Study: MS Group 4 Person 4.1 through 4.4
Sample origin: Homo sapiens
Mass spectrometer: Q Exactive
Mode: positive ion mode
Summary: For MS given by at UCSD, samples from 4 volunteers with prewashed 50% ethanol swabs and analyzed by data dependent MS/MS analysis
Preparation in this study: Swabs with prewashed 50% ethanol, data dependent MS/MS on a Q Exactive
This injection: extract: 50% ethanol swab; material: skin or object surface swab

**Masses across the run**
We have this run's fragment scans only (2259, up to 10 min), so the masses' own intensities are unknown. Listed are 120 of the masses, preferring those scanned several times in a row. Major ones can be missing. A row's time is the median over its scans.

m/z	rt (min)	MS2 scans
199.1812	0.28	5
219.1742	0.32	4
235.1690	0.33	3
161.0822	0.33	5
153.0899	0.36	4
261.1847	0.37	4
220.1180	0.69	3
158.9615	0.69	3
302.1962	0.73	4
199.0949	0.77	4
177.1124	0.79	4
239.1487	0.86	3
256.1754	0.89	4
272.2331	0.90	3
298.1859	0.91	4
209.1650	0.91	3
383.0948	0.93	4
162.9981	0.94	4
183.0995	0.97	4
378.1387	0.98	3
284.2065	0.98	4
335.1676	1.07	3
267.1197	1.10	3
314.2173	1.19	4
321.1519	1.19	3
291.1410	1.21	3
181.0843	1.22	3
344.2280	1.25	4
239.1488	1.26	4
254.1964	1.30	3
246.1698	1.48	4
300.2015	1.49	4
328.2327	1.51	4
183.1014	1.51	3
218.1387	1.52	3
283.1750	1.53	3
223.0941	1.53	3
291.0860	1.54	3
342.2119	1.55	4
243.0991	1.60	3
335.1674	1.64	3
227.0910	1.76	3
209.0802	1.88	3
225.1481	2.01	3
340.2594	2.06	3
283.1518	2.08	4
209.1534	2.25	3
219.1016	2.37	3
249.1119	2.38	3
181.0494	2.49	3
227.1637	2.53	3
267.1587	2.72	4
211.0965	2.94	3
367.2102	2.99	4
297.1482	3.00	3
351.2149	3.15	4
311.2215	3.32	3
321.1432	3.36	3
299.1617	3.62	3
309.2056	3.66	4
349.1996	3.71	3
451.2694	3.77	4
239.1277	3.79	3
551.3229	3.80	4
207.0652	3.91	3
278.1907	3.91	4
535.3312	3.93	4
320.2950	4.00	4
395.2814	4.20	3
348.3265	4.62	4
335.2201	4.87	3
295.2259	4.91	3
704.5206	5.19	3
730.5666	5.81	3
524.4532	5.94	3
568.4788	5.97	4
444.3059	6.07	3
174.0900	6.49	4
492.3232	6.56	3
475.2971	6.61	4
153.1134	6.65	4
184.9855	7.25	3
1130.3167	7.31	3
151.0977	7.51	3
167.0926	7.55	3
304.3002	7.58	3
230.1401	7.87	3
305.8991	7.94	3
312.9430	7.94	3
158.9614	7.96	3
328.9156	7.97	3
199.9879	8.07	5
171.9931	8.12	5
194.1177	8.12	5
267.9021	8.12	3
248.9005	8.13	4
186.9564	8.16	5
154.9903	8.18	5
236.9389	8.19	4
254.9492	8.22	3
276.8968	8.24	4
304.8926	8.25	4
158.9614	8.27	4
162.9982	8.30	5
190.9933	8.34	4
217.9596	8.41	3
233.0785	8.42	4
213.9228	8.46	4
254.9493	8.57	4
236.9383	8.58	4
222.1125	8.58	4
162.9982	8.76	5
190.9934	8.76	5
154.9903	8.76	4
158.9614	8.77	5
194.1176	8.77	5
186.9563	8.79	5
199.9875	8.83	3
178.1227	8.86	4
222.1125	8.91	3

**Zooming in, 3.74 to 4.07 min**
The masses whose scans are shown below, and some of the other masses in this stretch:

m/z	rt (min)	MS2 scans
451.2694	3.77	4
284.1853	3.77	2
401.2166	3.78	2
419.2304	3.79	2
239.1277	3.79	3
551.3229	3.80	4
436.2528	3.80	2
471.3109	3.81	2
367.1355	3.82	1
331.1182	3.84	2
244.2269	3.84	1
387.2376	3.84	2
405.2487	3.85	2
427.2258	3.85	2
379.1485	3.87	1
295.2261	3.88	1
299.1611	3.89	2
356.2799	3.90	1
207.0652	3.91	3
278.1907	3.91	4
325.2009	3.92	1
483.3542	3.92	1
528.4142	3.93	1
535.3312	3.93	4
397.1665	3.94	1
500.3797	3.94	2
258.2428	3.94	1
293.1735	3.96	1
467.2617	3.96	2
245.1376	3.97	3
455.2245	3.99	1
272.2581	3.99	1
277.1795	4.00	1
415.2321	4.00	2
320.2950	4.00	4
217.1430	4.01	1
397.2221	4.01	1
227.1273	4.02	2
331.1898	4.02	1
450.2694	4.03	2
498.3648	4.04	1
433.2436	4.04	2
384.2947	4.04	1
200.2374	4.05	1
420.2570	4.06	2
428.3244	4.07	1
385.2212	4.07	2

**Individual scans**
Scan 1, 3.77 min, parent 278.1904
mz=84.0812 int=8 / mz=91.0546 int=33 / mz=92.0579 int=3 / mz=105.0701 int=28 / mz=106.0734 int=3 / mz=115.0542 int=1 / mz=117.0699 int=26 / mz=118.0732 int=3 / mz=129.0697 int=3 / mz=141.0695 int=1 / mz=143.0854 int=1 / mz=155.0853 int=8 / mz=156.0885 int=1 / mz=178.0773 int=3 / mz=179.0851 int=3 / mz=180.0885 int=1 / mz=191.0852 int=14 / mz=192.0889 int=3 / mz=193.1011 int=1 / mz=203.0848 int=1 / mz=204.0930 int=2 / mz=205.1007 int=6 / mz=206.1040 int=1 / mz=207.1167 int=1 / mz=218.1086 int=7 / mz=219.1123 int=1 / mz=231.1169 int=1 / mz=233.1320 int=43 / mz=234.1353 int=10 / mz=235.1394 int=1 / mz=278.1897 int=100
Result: Putatively Amitriptyline (C20H23N, [M+H]+): CN(C)CCC=C1c2ccccc2CCc2ccccc21.
Fragment ions:
- 278.1897: C20H24N+ (precursor)
- 233.1320: C18H17+ (loss of C2H7N)
- 218.1086: C17H14+•
- 207.1167: C16H15+ from *C=C1c2ccccc2CCc2ccccc21
- 205.1007: C16H13+ from *C=C1c2ccccc2CCc2ccccc21
- 193.1011: C15H13+ (loss of C5H11N)
- 191.0852: C15H11+ (loss of C5H13N)
- 179.0851: C14H11+ (loss of C6H13N)
- 155.0853: C12H11+ (loss of C8H13N)
- 141.0695: C11H9+ (loss of C9H15N)
- 129.0697: C10H9+ (loss of C10H15N)
- 117.0699: C9H9+ (loss of C11H15N)
- 115.0542: C9H7+ (loss of C11H17N)
- 105.0701: C8H9+ (loss of C12H15N)
- 91.0546: C7H7+ benzyl/tropylium
- 84.0812: C5H10N+ (loss of C15H14)

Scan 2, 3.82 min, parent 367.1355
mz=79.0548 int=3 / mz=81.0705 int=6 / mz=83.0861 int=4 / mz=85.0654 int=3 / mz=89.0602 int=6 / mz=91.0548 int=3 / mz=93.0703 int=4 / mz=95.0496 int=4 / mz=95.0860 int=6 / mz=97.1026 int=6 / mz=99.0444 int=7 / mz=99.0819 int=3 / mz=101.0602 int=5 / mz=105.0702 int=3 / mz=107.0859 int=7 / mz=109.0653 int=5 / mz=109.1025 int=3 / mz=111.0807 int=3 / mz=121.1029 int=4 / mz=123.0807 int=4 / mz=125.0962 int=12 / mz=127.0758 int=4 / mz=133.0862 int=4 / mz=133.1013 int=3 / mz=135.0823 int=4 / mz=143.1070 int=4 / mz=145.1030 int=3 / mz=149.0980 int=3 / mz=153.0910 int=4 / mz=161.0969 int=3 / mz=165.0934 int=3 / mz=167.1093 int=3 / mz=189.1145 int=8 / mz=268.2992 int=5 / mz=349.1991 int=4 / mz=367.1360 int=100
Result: Ion formula probably C16H24NaO8+.
Fragment ions:
- 367.1360: C16H24NaO8+ (precursor)
- 161.0969: C11H13O+
- 153.0910: C9H13O2+
- 143.1070: C8H15O2+
- 127.0758: C7H11O2+
- 125.0962: C8H13O+
- 123.0807: C8H11O+
- 111.0807: C7H11O+
- 109.0653: C7H9O+
- 107.0859: C8H11+
- 105.0702: C8H9+
- 101.0602: C5H9O2+
- 99.0444: C5H7O2+
- 95.0860: C7H11+
- 95.0496: C6H7O+
- 93.0703: C7H9+
- 91.0548: C7H7+
- 89.0602: C4H9O2+
- 85.0654: C5H9O+
- 83.0861: C6H11+
- 81.0705: C6H9+
- 79.0548: C6H7+

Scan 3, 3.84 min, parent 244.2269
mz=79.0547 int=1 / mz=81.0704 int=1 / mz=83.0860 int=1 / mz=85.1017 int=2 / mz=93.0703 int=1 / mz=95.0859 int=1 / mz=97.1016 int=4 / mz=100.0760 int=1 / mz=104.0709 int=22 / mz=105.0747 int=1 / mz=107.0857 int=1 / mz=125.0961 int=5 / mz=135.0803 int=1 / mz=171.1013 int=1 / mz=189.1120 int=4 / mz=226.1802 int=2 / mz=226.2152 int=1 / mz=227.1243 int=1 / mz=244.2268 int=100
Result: The ion is C14H30NO2+.
Fragment ions:
- 244.2268: C14H30NO2+ (precursor)
- 125.0961: C8H13O+
- 107.0857: C8H11+
- 104.0709: C4H10NO2+ (loss of C10H20)
- 97.1016: C7H13+ (loss of C7H17NO2)
- 85.1017: C6H13+ (loss of C8H17NO2)
- 83.0860: C6H11+ (loss of C8H19NO2)

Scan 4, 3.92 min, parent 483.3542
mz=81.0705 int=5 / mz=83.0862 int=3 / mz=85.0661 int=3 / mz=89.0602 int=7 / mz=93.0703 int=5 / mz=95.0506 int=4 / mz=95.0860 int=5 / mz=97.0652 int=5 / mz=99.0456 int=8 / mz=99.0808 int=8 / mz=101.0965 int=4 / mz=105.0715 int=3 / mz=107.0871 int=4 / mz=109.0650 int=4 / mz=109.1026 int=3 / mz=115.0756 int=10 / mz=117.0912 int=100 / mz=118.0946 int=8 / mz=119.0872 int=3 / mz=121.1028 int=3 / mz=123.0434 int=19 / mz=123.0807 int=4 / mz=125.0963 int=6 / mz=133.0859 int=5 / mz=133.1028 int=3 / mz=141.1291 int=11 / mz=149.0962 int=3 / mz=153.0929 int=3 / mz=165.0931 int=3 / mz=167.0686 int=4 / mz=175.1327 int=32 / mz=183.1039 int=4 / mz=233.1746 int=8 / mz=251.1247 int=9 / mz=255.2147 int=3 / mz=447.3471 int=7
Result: Tentatively PPG (8), CC(O)COC(C)COC(C)COC(C)COC(C)COC(C)COC(C)COC(C)CO (C24H50O9, [M+H]+). Likely class: Organooxygen compounds. This scan alone may not settle the call.
Fragment ions:
- 233.1746: C12H25O4+
- 175.1327: C9H19O3+
- 125.0963: C8H13O+
- 123.0434: C7H7O2+
- 117.0912: C6H13O2+
- 115.0756: C6H11O2+
- 109.0650: C7H9O+
- 99.0808: C6H11O+
- 97.0652: C6H9O+
- 95.0860: C7H11+
- 93.0703: C7H9+
- 89.0602: C4H9O2+
- 81.0705: C6H9+
Chance of each structure for C24H50O9 [M+H]+:
- 54% PPG (8), CC(O)COC(C)COC(C)COC(C)COC(C)COC(C)COC(C)COC(C)CO
- 46% something else

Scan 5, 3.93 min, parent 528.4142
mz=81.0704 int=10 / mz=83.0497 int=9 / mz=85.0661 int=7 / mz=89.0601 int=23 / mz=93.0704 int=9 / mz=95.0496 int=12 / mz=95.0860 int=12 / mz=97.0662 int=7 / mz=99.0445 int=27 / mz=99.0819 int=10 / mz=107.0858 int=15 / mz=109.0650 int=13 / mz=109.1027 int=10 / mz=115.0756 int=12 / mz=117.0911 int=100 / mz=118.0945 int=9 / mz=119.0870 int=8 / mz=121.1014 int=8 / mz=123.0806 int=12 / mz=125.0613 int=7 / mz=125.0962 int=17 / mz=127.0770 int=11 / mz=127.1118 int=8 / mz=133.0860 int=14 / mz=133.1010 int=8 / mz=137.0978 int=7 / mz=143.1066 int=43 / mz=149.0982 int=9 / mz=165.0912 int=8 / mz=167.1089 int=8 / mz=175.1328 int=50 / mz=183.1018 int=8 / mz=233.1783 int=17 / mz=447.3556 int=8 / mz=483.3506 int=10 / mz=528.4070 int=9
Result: By mass alone: 127.1118 C8H15O+, 125.0962 C8H13O+, 123.0806 C8H11O+, 121.1014 C9H13+, 117.0911 C6H13O2+, 115.0756 C6H11O2+, 109.0650 C7H9O+, 107.0858 C8H11+, 99.0445 C5H7O2+, 95.0860 C7H11+, 95.0496 C6H7O+, 93.0704 C7H9+, 89.0601 C4H9O2+, 83.0497 C5H7O+, 81.0704 C6H9+.

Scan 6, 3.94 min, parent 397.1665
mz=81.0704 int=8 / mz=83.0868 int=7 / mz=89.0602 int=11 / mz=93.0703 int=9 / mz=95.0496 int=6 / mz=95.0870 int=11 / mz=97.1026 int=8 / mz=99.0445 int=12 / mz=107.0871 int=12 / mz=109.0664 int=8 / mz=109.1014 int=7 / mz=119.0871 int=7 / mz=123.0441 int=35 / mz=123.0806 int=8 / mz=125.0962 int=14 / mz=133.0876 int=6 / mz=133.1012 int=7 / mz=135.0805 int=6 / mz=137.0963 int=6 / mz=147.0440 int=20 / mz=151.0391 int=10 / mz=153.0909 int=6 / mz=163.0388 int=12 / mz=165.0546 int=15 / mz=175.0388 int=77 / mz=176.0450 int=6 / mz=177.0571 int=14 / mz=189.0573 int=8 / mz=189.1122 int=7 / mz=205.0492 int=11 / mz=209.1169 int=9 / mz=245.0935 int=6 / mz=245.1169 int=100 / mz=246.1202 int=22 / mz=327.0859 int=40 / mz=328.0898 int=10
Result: By mass alone: 137.0963 C9H13O+, 135.0805 C9H11O+, 125.0962 C8H13O+, 123.0806 C8H11O+, 123.0441 C7H7O2+, 109.1014 C8H13+, 99.0445 C5H7O2+, 95.0496 C6H7O+, 93.0703 C7H9+, 89.0602 C4H9O2+, 81.0704 C6H9+.

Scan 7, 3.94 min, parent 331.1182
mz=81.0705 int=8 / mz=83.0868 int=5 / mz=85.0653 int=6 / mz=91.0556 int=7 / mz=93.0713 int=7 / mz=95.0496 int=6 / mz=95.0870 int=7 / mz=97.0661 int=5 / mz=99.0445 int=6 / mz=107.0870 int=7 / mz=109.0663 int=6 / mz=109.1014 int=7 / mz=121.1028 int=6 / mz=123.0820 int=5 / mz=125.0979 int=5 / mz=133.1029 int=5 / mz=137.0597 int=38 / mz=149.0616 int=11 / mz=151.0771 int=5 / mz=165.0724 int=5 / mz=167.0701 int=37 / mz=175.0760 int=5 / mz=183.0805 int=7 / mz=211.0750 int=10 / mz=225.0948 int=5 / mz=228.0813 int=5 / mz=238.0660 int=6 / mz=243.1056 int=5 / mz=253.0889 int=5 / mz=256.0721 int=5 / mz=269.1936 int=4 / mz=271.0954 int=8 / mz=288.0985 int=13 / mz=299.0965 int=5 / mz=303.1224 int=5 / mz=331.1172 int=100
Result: C18H19O6+; most likely C18H18O6 as [M+H]+. No structure assigned.
Fragment ions:
- 331.1172: C18H19O6+ (precursor)
- 303.1224: C17H19O5+ (loss of CO)
- 288.0985: C16H16O5+•
- 271.0954: C16H15O4+ (loss of C2H4O2)
- 256.0721: C15H12O4+•
- 211.0750: C14H11O2+ (loss of C4H8O4)
- 183.0805: C13H11O+ (loss of C5H8O5)
- 175.0760: C11H11O2+ (loss of C7H8O4)
- 167.0701: C9H11O3+ (loss of C9H8O3)
- 137.0597: C8H9O2+ (loss of C10H10O4)
- 109.1014: C8H13+
- 99.0445: C5H7O2+
- 95.0496: C6H7O+
- 85.0653: C5H9O+
- 81.0705: C6H9+

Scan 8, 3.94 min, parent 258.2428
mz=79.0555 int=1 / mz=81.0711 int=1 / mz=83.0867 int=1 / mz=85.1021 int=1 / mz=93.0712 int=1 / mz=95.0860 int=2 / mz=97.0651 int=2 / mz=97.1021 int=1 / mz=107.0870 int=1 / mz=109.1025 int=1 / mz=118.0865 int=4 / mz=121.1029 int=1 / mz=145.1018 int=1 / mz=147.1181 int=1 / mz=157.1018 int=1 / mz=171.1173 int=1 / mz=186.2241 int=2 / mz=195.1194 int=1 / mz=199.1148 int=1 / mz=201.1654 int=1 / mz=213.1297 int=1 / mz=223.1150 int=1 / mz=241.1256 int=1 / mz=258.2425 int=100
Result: The ion is C15H32NO2+.

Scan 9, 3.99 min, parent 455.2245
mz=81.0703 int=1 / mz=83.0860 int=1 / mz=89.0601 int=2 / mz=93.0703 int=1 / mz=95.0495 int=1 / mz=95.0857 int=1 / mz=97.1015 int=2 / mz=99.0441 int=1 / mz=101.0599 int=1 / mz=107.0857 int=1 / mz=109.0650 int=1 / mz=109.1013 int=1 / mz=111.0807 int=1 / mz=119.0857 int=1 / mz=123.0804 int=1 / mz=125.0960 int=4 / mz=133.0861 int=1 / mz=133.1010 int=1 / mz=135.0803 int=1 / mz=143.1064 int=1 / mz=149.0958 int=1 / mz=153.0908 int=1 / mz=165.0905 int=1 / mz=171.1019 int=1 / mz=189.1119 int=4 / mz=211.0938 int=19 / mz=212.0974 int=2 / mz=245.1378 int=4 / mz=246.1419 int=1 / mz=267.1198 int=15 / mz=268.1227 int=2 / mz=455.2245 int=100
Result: Ion formula probably C21H36NaO9+.
Fragment ions:
- 455.2245: C21H36NaO9+ (precursor)
- 267.1198: C12H20NaO5+ (loss of C9H16O4)
- 245.1378: C12H21O5+
- 211.0938: C9H16NaO4+
- 189.1119: C9H17O4+
- 171.1019: C9H15O3+
- 135.0803: C9H11O+
- 125.0960: C8H13O+
- 109.0650: C7H9O+
- 107.0857: C8H11+
- 97.1015: C7H13+
- 95.0857: C7H11+
- 89.0601: C4H9O2+
- 83.0860: C6H11+
- 81.0703: C6H9+

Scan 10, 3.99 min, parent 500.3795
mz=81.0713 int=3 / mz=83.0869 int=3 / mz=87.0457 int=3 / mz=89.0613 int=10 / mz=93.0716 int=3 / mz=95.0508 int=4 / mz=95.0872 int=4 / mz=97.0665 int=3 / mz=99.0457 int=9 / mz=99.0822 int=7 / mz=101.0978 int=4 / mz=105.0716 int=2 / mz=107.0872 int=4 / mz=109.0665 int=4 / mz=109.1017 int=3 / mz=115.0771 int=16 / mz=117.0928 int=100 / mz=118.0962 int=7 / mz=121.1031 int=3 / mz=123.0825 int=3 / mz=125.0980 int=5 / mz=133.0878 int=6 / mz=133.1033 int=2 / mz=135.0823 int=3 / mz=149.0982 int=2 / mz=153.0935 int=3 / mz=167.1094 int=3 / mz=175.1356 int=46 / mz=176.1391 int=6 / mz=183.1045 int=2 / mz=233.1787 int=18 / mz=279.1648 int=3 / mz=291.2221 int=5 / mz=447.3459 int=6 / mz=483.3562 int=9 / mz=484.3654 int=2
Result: Comes out with scan 4, and together they fit one molecule, C24H50O9, as [M+H]+ there and [M+NH4]+ here. The ion is then C24H54NO9+.

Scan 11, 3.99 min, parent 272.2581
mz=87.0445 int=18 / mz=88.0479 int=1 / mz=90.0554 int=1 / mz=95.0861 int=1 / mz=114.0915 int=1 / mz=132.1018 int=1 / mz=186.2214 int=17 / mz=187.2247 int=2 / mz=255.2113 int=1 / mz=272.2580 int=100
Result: [M]+ of C16H34NO2; probably 3-carboxypropyl-decyl-dimethylazanium, CCCCCCCCCC[N+](C)(C)CCCC(=O)O or a near isomer. Likely class: Fatty Acyls.
Fragment ions:
- 272.2580: C16H34NO2+ (precursor)
- 186.2214: C12H28N+ (loss of C4H6O2)
- 132.1018: C6H14NO2+ (loss of C10H20)
- 114.0915: C6H12NO+ (loss of C10H22O)
- 95.0861: C7H11+
- 90.0554: C3H8NO2+ (loss of C13H26)
- 87.0445: C4H7O2+ (loss of C12H27N)

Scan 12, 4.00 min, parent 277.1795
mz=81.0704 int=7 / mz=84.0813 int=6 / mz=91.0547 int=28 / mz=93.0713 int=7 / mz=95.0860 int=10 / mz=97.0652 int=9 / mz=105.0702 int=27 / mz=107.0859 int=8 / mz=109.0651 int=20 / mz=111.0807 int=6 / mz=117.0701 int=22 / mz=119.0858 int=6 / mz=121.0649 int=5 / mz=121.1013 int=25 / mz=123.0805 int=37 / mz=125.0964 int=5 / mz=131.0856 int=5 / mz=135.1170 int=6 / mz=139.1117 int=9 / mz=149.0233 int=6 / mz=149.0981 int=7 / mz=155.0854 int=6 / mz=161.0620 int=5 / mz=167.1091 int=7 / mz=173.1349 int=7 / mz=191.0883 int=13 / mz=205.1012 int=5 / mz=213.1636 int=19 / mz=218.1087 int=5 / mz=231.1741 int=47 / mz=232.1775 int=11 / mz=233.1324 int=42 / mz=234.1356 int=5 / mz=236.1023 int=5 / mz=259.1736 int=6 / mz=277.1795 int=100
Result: Mass differences fit CH2O2 to 231.1741, CH2O2 + H2O to 213.1636. By mass alone: 135.1170 C10H15+, 131.0856 C10H11+, 125.0964 C8H13O+, 123.0805 C8H11O+, 121.1013 C9H13+, 121.0649 C8H9O+, 119.0858 C9H11+, 117.0701 C9H9+, 111.0807 C7H11O+, 109.0651 C7H9O+, 107.0859 C8H11+, 105.0702 C8H9+, 97.0652 C6H9O+, 95.0860 C7H11+, 91.0547 C7H7+, 84.0813 C5H10N+, 81.0704 C6H9+.

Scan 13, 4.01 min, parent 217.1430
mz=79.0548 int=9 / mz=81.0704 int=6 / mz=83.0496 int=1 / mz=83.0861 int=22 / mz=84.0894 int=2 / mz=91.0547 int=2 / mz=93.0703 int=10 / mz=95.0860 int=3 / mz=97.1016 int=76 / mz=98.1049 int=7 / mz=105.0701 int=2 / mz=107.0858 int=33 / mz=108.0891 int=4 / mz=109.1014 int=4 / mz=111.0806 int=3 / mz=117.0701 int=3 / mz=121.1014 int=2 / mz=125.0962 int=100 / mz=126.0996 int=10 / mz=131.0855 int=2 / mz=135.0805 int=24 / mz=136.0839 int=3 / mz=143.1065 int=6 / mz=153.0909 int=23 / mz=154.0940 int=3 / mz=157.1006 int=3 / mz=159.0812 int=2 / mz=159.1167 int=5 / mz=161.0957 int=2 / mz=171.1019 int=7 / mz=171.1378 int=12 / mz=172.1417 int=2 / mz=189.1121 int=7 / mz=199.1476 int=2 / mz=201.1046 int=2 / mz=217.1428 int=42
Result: Tentatively azelaic acid monoethyl ester, CCOC(=O)CCCCCCCC(=O)O (C11H20O4, [M+H]+).
Fragment ions:
- 217.1428: C11H21O4+ (precursor)
- 189.1121: C9H17O4+ (loss of C2H4)
- 171.1378: C10H19O2+ (loss of CH2O2)
- 171.1019: C9H15O3+ (loss of C2H6O)
- 153.0909: C9H13O2+
- 143.1065: C8H15O2+ (loss of C3H6O2)
- 135.0805: C9H11O+
- 125.0962: C8H13O+ (loss of C3H8O3)
- 109.1014: C8H13+ (loss of C3H8O4)
- 107.0858: C8H11+
- 97.1016: C7H13+ (loss of C4H8O4)
- 93.0703: C7H9+
- 83.0861: C6H11+ (loss of C5H10O4)
- 81.0704: C6H9+ (loss of C5H12O4)
- 79.0548: C6H7+
Chance of each structure for C11H20O4 [M+H]+:
- 55% azelaic acid monoethyl ester, CCOC(=O)CCCCCCCC(=O)O
- 3% Undecanedioic acid, O=C(O)CCCCCCCCCC(=O)O
- 42% something else

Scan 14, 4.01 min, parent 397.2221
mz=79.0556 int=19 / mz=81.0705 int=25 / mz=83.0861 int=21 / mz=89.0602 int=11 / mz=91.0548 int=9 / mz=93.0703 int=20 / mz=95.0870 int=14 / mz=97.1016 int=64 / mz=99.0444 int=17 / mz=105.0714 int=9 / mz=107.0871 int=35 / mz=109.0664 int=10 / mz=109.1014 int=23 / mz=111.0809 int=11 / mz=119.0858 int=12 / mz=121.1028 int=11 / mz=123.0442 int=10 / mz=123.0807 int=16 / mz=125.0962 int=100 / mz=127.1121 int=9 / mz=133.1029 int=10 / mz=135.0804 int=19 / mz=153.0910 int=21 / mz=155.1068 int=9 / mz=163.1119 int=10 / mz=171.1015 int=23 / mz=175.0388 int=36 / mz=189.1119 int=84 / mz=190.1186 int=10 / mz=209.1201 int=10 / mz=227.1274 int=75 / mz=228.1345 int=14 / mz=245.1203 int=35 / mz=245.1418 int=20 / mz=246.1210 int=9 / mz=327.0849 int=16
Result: By mass alone: 163.1119 C11H15O+, 155.1068 C9H15O2+, 127.1121 C8H15O+, 125.0962 C8H13O+, 123.0807 C8H11O+, 123.0442 C7H7O2+, 119.0858 C9H11+, 111.0809 C7H11O+, 109.1014 C8H13+, 99.0444 C5H7O2+, 97.1016 C7H13+, 93.0703 C7H9+, 91.0548 C7H7+, 89.0602 C4H9O2+, 83.0861 C6H11+, 81.0705 C6H9+. Ranked ion formulas (unconfirmed): C21H33O7+ 0.45.

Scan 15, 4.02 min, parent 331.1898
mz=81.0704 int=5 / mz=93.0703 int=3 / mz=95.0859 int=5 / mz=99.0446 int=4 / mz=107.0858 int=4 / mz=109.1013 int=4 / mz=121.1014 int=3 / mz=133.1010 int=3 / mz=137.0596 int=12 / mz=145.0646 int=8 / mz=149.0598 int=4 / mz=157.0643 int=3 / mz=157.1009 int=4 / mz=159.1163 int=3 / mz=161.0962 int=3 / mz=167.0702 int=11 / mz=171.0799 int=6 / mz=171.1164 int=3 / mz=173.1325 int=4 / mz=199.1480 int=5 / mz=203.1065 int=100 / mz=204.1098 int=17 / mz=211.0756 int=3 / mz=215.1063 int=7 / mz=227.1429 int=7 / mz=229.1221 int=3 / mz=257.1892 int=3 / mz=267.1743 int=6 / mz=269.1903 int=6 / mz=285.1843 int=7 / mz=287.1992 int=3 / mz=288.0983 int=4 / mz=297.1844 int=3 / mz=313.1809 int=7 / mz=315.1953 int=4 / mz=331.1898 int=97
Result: Tentatively 15-Hydroxy-7-oxodehydroabietic acid, CC(C)(O)c1ccc2c(c1)C(=O)CC1C(C)(C(=O)O)CCCC21C or a related isomer (C20H26O4, [M+H]+).
Fragment ions:
- 331.1898: C20H27O4+ (precursor)
- 313.1809: C20H25O3+ (loss of H2O)
- 285.1843: C19H25O2+ (loss of CH2O2)
- 269.1903: C19H25O+ (loss of CH2O3)
- 267.1743: C19H23O+ (loss of CH2O2 + H2O)
- 227.1429: C16H19O+ (loss of C4H8O3)
- 215.1063: C14H15O2+ (loss of C6H12O2)
- 203.1065: C13H15O2+ (loss of C7H12O2)
- 199.1480: C15H19+ (loss of C5H8O4)
- 171.0799: C12H11O+ (loss of C8H16O3)
- 167.0702: C9H11O3+ (loss of C11H16O)
- 145.0646: C10H9O+ (loss of C10H18O3)
- 137.0596: C8H9O2+ (loss of C12H18O2)
- 95.0859: C7H11+
- 81.0704: C6H9+
Chance of each structure for C20H26O4 [M+H]+:
- 19% 15-Hydroxy-7-oxodehydroabietic acid, CC(C)(O)c1ccc2c(c1)C(=O)CC1C(C)(C(=O)O)CCCC21C
- 81% something else

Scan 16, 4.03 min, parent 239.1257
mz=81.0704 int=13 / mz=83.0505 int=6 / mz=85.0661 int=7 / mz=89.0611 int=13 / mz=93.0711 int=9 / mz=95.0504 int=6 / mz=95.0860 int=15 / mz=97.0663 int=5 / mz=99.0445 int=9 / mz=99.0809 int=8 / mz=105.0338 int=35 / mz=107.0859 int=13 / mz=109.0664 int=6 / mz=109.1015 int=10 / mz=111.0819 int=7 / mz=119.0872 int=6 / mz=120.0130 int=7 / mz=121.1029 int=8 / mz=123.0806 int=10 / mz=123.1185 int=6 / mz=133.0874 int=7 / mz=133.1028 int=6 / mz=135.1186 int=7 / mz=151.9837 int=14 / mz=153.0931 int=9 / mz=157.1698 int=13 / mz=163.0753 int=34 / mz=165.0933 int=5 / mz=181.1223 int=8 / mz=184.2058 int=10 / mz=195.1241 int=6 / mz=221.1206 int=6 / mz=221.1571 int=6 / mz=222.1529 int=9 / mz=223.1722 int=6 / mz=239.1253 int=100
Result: The ion is C11H20NaO4+. Another ion of the same compound would help confirm this.

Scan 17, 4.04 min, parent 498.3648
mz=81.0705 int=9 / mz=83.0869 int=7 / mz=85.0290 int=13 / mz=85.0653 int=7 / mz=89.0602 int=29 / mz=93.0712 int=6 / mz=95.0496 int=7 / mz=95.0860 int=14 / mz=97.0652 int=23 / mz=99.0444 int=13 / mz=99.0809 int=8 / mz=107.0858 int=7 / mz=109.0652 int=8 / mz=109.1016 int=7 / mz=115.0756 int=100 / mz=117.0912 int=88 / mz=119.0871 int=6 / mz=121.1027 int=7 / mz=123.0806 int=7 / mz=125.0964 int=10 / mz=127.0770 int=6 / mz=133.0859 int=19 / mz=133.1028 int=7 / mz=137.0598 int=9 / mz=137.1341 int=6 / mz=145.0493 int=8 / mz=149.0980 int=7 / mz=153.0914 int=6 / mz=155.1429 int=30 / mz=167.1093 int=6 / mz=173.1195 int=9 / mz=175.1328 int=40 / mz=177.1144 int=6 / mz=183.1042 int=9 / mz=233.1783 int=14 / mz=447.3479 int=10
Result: C24H52NO9+; most likely C24H48O9 as [M+NH4]+. No structure assigned.
Fragment ions:
- 233.1783: C15H23NO+•
- 175.1328: C9H19O3+
- 155.1429: C10H19O+
- 153.0914: C9H13O2+
- 145.0493: C6H9O4+
- 137.0598: C8H9O2+
- 125.0964: C8H13O+
- 123.0806: C8H11O+
- 117.0912: C6H13O2+
- 115.0756: C6H11O2+
- 109.1016: C8H13+
- 109.0652: C7H9O+
- 107.0858: C8H11+
- 99.0809: C6H11O+
- 99.0444: C5H7O2+
- 97.0652: C6H9O+
- 95.0860: C7H11+
- 95.0496: C6H7O+
- 89.0602: C4H9O2+
- 85.0653: C5H9O+
- 85.0290: C4H5O2+
- 81.0705: C6H9+

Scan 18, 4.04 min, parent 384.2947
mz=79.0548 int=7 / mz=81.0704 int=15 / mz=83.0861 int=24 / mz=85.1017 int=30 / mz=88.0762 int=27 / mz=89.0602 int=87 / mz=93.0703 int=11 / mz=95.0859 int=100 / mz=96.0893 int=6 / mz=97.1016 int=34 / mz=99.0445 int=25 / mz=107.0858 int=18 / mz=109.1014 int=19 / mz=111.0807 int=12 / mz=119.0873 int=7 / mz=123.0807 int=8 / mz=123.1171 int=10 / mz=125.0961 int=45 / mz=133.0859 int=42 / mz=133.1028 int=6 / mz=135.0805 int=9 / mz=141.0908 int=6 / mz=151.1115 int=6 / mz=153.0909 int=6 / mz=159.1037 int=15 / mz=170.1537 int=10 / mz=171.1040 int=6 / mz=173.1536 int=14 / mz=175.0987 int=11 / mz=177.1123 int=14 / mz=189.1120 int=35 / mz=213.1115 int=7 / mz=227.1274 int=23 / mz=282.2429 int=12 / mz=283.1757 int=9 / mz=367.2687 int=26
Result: The ion is C18H42NO7+. Likely class: Organooxygen compounds.
Fragment ions:
- 367.2687: C18H39O7+ (loss of NH3)
- 283.1757: C12H27O7+ (loss of C6H15N)
- 282.2429: C17H32NO2+
- 189.1120: C9H17O4+
- 177.1123: C8H17O4+
- 173.1536: C10H21O2+
- 170.1537: C10H20NO+
- 159.1037: C11H13N+•
- 153.0909: C9H13O2+
- 151.1115: C10H15O+
- 141.0908: C8H13O2+
- 135.0805: C9H11O+
- 125.0961: C8H13O+
- 123.1171: C9H15+
- 123.0807: C8H11O+
- 111.0807: C7H11O+
- 109.1014: C8H13+
- 107.0858: C8H11+
- 99.0445: C5H7O2+
- 97.1016: C7H13+
- 95.0859: C7H11+
- 93.0703: C7H9+
- 89.0602: C4H9O2+
- 85.1017: C6H13+
- 83.0861: C6H11+
- 81.0704: C6H9+
- 79.0548: C6H7+

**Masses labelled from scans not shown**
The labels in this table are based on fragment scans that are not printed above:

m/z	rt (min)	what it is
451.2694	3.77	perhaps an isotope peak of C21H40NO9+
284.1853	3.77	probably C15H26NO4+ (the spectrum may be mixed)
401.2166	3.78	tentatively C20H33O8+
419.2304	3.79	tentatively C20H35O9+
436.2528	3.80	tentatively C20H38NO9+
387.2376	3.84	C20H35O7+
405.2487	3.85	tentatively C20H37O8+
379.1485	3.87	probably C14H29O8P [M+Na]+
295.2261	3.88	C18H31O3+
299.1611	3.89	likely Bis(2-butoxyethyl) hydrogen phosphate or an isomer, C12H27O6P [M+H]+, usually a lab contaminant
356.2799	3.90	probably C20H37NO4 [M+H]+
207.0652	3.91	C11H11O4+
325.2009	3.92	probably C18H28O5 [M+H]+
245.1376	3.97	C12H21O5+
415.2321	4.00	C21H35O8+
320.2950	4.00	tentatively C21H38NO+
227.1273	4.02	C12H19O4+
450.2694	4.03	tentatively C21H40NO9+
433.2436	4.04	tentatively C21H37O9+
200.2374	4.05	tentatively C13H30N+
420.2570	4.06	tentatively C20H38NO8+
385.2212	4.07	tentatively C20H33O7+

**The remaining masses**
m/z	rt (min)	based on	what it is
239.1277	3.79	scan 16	probably C11H20NaO4+
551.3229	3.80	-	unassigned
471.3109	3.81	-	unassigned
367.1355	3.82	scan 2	tentatively C16H24NaO8+
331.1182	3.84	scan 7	probably C18H18O6 [M+H]+
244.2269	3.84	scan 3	C14H30NO2+
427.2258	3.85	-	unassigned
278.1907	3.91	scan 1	putatively Amitriptyline, C20H23N [M+H]+
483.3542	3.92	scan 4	tentatively PPG (8), C24H50O9 [M+H]+, usually a lab contaminant
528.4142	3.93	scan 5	unassigned
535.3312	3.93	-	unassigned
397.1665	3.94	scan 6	unassigned
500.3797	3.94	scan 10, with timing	probably [M+NH4]+ of the molecule that gives 483.3542 (tentatively PPG (8)), usually a lab contaminant
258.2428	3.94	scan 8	probably C15H32NO2+
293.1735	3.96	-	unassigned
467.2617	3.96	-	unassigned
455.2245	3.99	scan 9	tentatively C21H36NaO9+
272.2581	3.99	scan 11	likely 3-carboxypropyl-decyl-dimethylazanium or an isomer, C16H34NO2 [M]+, usually a lab contaminant
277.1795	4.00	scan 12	unassigned
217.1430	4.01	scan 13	tentatively azelaic acid monoethyl ester, C11H20O4 [M+H]+
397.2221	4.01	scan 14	unassigned
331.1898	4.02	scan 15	tentatively 15-Hydroxy-7-oxodehydroabietic acid or an isomer, C20H26O4 [M+H]+
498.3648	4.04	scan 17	probably C24H48O9 [M+NH4]+
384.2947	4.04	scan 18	C18H42NO7+
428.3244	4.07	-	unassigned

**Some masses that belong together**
- At 3.92 min, 2 masses probably come from one molecule, tentatively PPG (8) (C24H50O9), usually a lab contaminant: 483.3542 [M+H]+ and 500.3797 [M+NH4]+.